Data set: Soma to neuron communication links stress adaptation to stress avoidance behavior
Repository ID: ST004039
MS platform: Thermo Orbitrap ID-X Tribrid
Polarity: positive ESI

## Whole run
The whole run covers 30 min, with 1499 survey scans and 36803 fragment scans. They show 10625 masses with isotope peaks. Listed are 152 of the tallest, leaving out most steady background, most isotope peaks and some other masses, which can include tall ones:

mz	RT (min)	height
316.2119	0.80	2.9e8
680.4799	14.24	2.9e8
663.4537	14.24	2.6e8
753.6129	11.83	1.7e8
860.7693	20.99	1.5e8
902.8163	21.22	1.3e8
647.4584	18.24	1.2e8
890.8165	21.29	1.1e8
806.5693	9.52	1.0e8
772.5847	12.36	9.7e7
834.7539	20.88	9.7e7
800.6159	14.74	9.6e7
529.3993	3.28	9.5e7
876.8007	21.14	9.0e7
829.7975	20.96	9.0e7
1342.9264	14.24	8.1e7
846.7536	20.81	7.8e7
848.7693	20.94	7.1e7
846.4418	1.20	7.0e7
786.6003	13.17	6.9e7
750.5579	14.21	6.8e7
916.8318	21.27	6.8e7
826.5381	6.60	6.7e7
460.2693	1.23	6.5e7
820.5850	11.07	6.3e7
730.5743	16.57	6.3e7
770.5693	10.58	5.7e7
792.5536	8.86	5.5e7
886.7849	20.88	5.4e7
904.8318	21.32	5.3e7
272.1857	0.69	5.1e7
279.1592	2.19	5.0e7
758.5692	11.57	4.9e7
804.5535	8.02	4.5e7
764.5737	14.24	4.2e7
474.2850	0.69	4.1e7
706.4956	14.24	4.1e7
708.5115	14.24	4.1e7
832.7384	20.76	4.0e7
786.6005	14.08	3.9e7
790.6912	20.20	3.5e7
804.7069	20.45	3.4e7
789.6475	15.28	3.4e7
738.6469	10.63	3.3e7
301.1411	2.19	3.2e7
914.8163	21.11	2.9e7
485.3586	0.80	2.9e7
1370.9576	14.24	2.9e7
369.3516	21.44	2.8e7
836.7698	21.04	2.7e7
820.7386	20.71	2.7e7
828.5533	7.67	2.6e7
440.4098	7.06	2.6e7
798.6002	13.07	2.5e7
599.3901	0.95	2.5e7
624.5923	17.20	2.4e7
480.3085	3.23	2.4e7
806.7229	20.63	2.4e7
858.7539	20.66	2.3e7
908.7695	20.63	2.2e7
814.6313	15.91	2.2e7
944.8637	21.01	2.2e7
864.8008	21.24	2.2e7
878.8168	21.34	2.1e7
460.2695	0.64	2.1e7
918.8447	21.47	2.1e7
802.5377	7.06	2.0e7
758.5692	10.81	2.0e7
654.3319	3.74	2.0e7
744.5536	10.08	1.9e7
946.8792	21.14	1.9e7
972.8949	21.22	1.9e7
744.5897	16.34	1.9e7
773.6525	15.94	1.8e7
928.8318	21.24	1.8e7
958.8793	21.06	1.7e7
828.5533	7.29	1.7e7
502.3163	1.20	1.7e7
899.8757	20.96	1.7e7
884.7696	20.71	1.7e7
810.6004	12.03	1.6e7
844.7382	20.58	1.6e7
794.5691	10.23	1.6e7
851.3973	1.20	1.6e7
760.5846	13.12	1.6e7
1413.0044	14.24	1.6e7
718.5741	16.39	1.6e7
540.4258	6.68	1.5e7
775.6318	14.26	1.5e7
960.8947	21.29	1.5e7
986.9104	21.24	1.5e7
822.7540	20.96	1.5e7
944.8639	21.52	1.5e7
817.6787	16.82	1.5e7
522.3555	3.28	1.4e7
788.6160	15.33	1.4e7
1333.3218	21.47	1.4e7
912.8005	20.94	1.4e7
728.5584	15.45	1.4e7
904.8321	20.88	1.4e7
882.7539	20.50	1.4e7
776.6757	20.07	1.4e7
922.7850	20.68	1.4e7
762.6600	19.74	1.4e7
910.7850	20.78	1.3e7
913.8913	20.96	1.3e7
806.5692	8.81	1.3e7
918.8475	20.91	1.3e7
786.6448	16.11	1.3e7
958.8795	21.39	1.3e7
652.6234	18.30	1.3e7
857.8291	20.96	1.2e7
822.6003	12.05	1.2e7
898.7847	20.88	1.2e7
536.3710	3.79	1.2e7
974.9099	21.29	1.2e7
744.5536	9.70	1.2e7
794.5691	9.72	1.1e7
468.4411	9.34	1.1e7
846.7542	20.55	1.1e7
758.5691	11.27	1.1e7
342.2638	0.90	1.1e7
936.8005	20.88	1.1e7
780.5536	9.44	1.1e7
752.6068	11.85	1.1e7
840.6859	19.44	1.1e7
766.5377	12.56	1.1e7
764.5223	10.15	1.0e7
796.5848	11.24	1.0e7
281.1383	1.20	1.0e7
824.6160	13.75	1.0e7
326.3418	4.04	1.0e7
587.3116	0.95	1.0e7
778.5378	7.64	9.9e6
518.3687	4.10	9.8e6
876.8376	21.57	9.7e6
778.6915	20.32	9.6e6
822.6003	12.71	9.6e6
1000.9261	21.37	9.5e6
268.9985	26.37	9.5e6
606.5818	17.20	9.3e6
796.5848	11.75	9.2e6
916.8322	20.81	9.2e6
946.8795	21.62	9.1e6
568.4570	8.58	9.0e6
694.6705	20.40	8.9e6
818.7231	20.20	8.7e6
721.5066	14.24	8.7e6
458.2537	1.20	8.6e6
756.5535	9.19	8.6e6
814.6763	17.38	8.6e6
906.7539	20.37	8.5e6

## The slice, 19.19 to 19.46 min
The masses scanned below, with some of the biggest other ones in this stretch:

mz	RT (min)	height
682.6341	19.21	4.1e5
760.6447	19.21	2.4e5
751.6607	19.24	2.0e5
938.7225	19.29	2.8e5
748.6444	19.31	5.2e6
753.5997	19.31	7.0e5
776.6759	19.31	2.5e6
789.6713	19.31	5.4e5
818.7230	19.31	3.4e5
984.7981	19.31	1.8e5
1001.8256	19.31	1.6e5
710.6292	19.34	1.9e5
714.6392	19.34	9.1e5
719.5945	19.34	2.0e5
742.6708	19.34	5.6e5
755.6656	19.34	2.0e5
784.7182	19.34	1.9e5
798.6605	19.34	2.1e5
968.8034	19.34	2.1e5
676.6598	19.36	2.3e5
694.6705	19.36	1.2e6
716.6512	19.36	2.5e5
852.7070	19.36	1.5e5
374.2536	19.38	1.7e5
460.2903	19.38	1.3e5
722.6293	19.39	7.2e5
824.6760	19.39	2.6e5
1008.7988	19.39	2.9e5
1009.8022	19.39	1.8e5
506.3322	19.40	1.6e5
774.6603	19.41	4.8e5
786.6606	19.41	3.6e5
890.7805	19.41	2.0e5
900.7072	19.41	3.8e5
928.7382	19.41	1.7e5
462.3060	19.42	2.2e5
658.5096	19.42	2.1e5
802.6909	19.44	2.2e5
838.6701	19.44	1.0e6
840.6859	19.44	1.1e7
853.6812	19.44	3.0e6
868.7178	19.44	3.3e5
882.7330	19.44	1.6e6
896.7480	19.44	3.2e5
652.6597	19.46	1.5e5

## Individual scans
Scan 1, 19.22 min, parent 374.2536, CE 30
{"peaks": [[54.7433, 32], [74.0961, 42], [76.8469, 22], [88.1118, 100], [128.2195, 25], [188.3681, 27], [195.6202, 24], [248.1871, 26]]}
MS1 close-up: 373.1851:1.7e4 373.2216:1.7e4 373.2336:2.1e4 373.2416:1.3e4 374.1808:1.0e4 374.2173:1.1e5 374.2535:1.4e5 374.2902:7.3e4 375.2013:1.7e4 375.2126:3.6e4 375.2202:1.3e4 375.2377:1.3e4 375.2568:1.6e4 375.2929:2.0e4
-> Ion formula probably C19H36NO6+. A better scan would help confirm this. The spectrum may be mixed.

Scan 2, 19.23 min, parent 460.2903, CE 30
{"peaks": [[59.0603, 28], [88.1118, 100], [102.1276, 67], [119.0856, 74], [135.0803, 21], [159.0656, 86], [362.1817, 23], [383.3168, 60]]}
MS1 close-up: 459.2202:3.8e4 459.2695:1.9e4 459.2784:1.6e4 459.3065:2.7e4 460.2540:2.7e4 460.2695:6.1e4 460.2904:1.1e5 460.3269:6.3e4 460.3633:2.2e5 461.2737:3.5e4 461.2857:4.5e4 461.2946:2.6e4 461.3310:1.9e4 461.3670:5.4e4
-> Ion formula probably C23H42NO8+. The call may need more than this one scan. The spectrum may be mixed.
Assigned peaks: 119.0856 = C9H11+ | 135.0803 = C9H11O+ | 159.0656 = C7H11O4+

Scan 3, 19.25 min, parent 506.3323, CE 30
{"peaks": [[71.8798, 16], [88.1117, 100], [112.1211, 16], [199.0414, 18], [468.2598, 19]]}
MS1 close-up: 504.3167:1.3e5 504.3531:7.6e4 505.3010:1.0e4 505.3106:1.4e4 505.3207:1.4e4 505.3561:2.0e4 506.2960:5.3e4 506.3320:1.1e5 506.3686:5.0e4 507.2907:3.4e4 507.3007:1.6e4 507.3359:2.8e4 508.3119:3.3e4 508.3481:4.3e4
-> Formula candidates: C25H48NO9+ 0.37. By mass alone: 88.1117 C5H14N+.

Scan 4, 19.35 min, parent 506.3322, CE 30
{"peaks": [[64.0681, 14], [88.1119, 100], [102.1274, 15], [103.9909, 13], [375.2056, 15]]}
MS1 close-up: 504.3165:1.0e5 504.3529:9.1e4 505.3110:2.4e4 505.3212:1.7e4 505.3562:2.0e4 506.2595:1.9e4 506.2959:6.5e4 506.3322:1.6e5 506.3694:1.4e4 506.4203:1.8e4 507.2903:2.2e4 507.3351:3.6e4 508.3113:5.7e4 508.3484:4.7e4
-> By mass alone: 102.1274 C6H16N+, 88.1119 C5H14N+.

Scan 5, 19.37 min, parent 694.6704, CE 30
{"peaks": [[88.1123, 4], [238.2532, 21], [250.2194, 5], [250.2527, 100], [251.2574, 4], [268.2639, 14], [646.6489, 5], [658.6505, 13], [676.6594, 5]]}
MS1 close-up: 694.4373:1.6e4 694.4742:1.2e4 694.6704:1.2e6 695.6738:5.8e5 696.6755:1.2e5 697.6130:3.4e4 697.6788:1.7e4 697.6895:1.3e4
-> Likely formula C44H87NO4 ([M+H]+, ion C44H88NO4+). Likely class: Sphingolipids.
Assigned peaks: 238.2532 = C16H32N+ | 250.2527 = C17H32N+ | 268.2639 = C17H34NO+ | 646.6489 = C43H84NO2+ | 658.6505 = C44H84NO2+ | 676.6594 = C44H86NO3+

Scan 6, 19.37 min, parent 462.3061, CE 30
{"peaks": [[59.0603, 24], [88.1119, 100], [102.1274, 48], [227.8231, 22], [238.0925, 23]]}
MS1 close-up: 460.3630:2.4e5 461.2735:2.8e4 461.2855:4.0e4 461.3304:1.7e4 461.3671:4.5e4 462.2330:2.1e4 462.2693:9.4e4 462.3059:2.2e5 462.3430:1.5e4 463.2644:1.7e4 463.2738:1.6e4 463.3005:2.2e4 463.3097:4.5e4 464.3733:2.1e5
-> By mass alone: 102.1274 C6H16N+, 88.1119 C5H14N+, 59.0603 C2H7N2+.

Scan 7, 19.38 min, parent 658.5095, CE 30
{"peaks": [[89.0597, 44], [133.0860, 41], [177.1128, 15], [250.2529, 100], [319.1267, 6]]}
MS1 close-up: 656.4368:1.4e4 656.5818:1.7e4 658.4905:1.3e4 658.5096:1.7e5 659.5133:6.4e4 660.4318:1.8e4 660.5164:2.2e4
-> Ion formula C33H72NO11+; adduct and structure open. Likely class: Organooxygen compounds. A better scan would help confirm this.
Assigned peaks: 89.0597 = C4H9O2+ | 133.0860 = C6H13O3+ | 177.1128 = C8H17O4+ | 250.2529 = C17H32N+

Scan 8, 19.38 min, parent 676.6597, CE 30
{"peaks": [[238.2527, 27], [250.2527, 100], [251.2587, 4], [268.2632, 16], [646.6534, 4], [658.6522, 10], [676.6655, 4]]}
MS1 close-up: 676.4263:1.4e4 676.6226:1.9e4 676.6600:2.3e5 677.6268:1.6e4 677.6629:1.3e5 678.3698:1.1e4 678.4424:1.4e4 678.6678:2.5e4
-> Comes out with scan 5, and the two masses fit one molecule, C44H87NO4, as [M+H]+ there and [M+H-H2O]+ here. From this scan alone: A weak lead: Cer 44:2;O2, C44H85NO3, [M+H]+.
Assigned peaks: 238.2527 = C16H32N+ | 250.2527 = C17H32N+ | 268.2632 = C17H34NO+ | 676.6655 = C44H86NO3+ (precursor)

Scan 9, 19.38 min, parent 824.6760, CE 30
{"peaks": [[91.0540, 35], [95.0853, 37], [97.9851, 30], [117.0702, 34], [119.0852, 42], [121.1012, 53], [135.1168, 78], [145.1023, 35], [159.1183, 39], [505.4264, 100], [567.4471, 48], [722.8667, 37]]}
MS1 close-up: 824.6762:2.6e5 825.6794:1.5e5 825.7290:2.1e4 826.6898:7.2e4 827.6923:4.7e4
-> Ion formula C52H90NO6+; adduct and structure open. Likely class: Glycerolipids.
Assigned peaks: 91.0540 = C7H7+ | 95.0853 = C7H11+ | 117.0702 = C9H9+ | 119.0852 = C9H11+ | 121.1012 = C9H13+ | 135.1168 = C10H15+ | 505.4264 = C35H55NO+• | 567.4471 = C33H61NO6+•

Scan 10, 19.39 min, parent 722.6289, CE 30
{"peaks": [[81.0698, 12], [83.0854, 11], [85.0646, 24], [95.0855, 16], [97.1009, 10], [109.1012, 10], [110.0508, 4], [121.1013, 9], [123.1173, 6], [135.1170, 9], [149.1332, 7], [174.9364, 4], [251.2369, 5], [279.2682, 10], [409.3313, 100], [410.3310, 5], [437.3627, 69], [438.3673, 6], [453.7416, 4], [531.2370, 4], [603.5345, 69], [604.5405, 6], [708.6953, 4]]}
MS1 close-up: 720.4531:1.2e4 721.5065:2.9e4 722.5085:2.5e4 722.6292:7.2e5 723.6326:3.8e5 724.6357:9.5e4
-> Ion formula probably C44H84NO6+.
Assigned peaks: 81.0698 = C6H9+ | 83.0854 = C6H11+ | 85.0646 = C5H9O+ | 95.0855 = C7H11+ | 97.1009 = C7H13+ | 109.1012 = C8H13+ | 121.1013 = C9H13+ | 123.1173 = C9H15+ | 135.1170 = C10H15+ | 149.1332 = C11H17+ | 251.2369 = C17H31O+ | 279.2682 = C19H35O+ | 409.3313 = C25H45O4+ | 437.3627 = C27H49O4+ | 603.5345 = C39H71O4+

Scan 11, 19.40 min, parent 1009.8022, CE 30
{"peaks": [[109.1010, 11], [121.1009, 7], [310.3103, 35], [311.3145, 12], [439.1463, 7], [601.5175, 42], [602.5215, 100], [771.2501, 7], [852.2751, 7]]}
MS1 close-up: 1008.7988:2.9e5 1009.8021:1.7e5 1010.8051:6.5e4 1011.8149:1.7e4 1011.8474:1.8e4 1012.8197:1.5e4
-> Ion formula C59H111NO9P+; adduct and structure open. What was isolated is the M+1 isotope of that ion.

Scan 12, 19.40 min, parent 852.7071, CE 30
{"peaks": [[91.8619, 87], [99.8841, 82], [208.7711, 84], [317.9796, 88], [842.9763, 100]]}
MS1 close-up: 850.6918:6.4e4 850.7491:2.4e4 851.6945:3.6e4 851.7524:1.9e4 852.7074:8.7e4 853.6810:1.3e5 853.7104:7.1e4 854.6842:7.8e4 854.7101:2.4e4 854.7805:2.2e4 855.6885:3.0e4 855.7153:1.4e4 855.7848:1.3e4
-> Ion formula probably C54H94NO6+. A better scan would help confirm this. Some main peaks are unassigned, so the spectrum may be mixed.

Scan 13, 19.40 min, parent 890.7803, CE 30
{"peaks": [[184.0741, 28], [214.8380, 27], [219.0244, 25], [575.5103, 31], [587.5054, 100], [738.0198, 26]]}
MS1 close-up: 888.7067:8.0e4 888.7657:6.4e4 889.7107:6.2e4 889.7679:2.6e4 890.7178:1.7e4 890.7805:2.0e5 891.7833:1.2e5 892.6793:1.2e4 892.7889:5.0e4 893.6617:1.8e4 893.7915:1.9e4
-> Ion formula C55H104NO7+; adduct and structure open. A better scan would help confirm this.

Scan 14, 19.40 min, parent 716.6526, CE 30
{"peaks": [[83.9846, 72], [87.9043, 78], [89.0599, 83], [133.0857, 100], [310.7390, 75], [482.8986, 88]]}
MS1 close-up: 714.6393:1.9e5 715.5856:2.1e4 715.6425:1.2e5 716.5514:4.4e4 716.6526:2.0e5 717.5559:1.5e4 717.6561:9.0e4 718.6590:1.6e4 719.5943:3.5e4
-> Elutes with scan 5, and together they fit one molecule, C44H87NO4, as [M+H]+ there and [M+Na]+ here. Likely the lipid Cer 44:1;O3 (C44H87NO4, [M+Na]+). Another ion of the same compound would help confirm this.
Assigned peaks: 83.9846 = C3O3+•

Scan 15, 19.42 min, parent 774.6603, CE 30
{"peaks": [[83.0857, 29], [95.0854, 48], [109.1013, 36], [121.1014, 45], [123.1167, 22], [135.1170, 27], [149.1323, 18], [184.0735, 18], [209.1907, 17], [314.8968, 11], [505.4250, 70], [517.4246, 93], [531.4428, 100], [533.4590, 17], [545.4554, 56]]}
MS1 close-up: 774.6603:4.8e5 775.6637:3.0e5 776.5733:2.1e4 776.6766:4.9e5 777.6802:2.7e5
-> [M+NH4]+ of TG 45:4, C48H84O6 (rule-based lipid annotation).
Assigned peaks: 83.0857 = C6H11+ | 95.0854 = C7H11+ | 109.1013 = C8H13+ | 121.1014 = C9H13+ | 123.1167 = C9H15+ | 135.1170 = C10H15+ | 149.1323 = C11H17+ | 209.1907 = C14H25O+ | 505.4250 = C32H57O4+ | 517.4246 = C33H57O4+ | 545.4554 = C35H61O4+

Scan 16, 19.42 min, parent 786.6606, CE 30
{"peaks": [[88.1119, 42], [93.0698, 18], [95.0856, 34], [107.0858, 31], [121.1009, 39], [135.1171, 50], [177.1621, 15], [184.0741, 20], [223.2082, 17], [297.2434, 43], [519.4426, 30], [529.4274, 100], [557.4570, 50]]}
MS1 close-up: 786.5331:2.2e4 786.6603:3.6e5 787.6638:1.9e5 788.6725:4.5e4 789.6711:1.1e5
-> Ion formula C49H88NO6+; adduct and structure open. Likely class: Glycerolipids.
Assigned peaks: 93.0698 = C7H9+ | 95.0856 = C7H11+ | 107.0858 = C8H11+ | 121.1009 = C9H13+ | 135.1171 = C10H15+ | 557.4570 = C36H61O4+

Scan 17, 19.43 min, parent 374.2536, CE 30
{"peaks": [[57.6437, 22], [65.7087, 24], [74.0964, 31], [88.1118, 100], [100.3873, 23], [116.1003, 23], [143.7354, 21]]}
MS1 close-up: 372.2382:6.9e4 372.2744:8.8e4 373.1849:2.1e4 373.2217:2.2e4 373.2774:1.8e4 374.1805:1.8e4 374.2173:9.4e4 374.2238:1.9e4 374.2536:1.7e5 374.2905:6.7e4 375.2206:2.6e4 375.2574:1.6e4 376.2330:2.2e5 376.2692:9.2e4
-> Ion formula probably C19H36NO6+. A better scan would help confirm this. The spectrum may be mixed.
Assigned peaks: 74.0964 = C4H12N+ | 88.1118 = C5H14N+

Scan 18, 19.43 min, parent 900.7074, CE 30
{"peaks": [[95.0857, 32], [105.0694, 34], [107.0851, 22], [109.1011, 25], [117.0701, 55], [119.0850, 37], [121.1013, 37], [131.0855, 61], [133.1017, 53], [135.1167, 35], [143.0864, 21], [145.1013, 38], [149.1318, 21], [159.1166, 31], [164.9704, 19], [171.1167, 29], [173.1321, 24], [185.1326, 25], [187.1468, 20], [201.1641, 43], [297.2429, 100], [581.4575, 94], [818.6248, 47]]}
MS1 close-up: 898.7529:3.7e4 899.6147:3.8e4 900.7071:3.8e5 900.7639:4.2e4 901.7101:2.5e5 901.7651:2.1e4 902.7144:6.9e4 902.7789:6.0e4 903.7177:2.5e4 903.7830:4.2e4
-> Ion formula C58H94NO6+; adduct and structure open.
Assigned peaks: 95.0857 = C7H11+ | 105.0694 = C8H9+ | 107.0851 = C8H11+ | 109.1011 = C8H13+ | 117.0701 = C9H9+ | 119.0850 = C9H11+ | 121.1013 = C9H13+ | 131.0855 = C10H11+ | 133.1017 = C10H13+ | 135.1167 = C10H15+ | 145.1013 = C11H13+ | 149.1318 = C11H17+ | 159.1166 = C12H15+ | 171.1167 = C13H15+ | 173.1321 = C13H17+ | 185.1326 = C14H17+ | 201.1641 = C15H21+ | 297.2429 = C18H33O3+ | 581.4575 = C41H59NO+•

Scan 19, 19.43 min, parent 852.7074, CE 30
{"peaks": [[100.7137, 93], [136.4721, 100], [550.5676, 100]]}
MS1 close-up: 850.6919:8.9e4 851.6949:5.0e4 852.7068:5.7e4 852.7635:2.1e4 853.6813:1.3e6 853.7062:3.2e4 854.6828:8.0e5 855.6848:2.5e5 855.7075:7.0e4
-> Ion formula probably C54H94NO6+. A better scan would help confirm this. Some main peaks are unassigned, so the spectrum may be mixed.

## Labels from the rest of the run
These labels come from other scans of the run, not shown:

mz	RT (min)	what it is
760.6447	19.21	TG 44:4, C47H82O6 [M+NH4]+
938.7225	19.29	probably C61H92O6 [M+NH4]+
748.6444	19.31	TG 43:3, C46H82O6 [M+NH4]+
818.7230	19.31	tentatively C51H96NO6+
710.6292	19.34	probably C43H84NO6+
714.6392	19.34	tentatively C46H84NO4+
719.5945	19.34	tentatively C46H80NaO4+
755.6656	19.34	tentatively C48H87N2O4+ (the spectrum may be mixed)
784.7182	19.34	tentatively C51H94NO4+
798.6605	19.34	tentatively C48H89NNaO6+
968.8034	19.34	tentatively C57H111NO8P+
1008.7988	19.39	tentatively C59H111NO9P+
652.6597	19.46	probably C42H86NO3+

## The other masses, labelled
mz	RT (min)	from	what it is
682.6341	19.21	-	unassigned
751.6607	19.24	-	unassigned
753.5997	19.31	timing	probably [M+Na]+ of the molecule that gives 748.6444 (TG 43:3)
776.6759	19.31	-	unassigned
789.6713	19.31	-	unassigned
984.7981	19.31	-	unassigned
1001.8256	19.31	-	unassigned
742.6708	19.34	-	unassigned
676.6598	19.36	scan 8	tentatively Cer 44:2;O2, C44H85NO3 [M+H]+
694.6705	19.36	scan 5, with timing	probably [M+H]+ of the molecule that gives 716.6512 (likely Cer 44:1;O3)
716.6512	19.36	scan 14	likely Cer 44:1;O3, C44H87NO4 [M+Na]+
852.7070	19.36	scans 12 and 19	tentatively C54H94NO6+ (the spectrum may be mixed)
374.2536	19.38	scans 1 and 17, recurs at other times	tentatively C19H36NO6+ (the spectrum may be mixed) (perhaps background, or a peak's tail)
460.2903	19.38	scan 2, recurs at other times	tentatively C23H42NO8+ (the spectrum may be mixed) (perhaps background, or a peak's tail)
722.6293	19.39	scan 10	tentatively C44H84NO6+
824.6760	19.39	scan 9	C52H90NO6+
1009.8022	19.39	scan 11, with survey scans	probably an isotope peak of 1008.7988
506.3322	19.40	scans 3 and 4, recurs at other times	unassigned (perhaps background, or a peak's tail)
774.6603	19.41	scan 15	TG 45:4, C48H84O6 [M+NH4]+
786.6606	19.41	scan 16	C49H88NO6+
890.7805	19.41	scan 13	probably C55H104NO7+
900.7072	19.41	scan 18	C58H94NO6+
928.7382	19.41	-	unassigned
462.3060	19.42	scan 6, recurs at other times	unassigned (perhaps background, or a peak's tail)
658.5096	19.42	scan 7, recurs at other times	probably C33H72NO11+ (perhaps background, or a peak's tail)
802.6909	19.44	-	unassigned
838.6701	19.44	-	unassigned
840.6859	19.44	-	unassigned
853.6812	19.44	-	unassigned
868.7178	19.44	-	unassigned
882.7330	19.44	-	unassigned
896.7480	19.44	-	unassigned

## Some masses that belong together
- At 19.31 min, 2 masses probably come from one molecule, TG 43:3 (C46H82O6): 748.6444 [M+NH4]+ and 753.5997 [M+Na]+.
- At 19.36 min, 2 masses probably come from one molecule, likely Cer 44:1;O3 (C44H87NO4): 716.6512 [M+Na]+ and 694.6705 [M+H]+.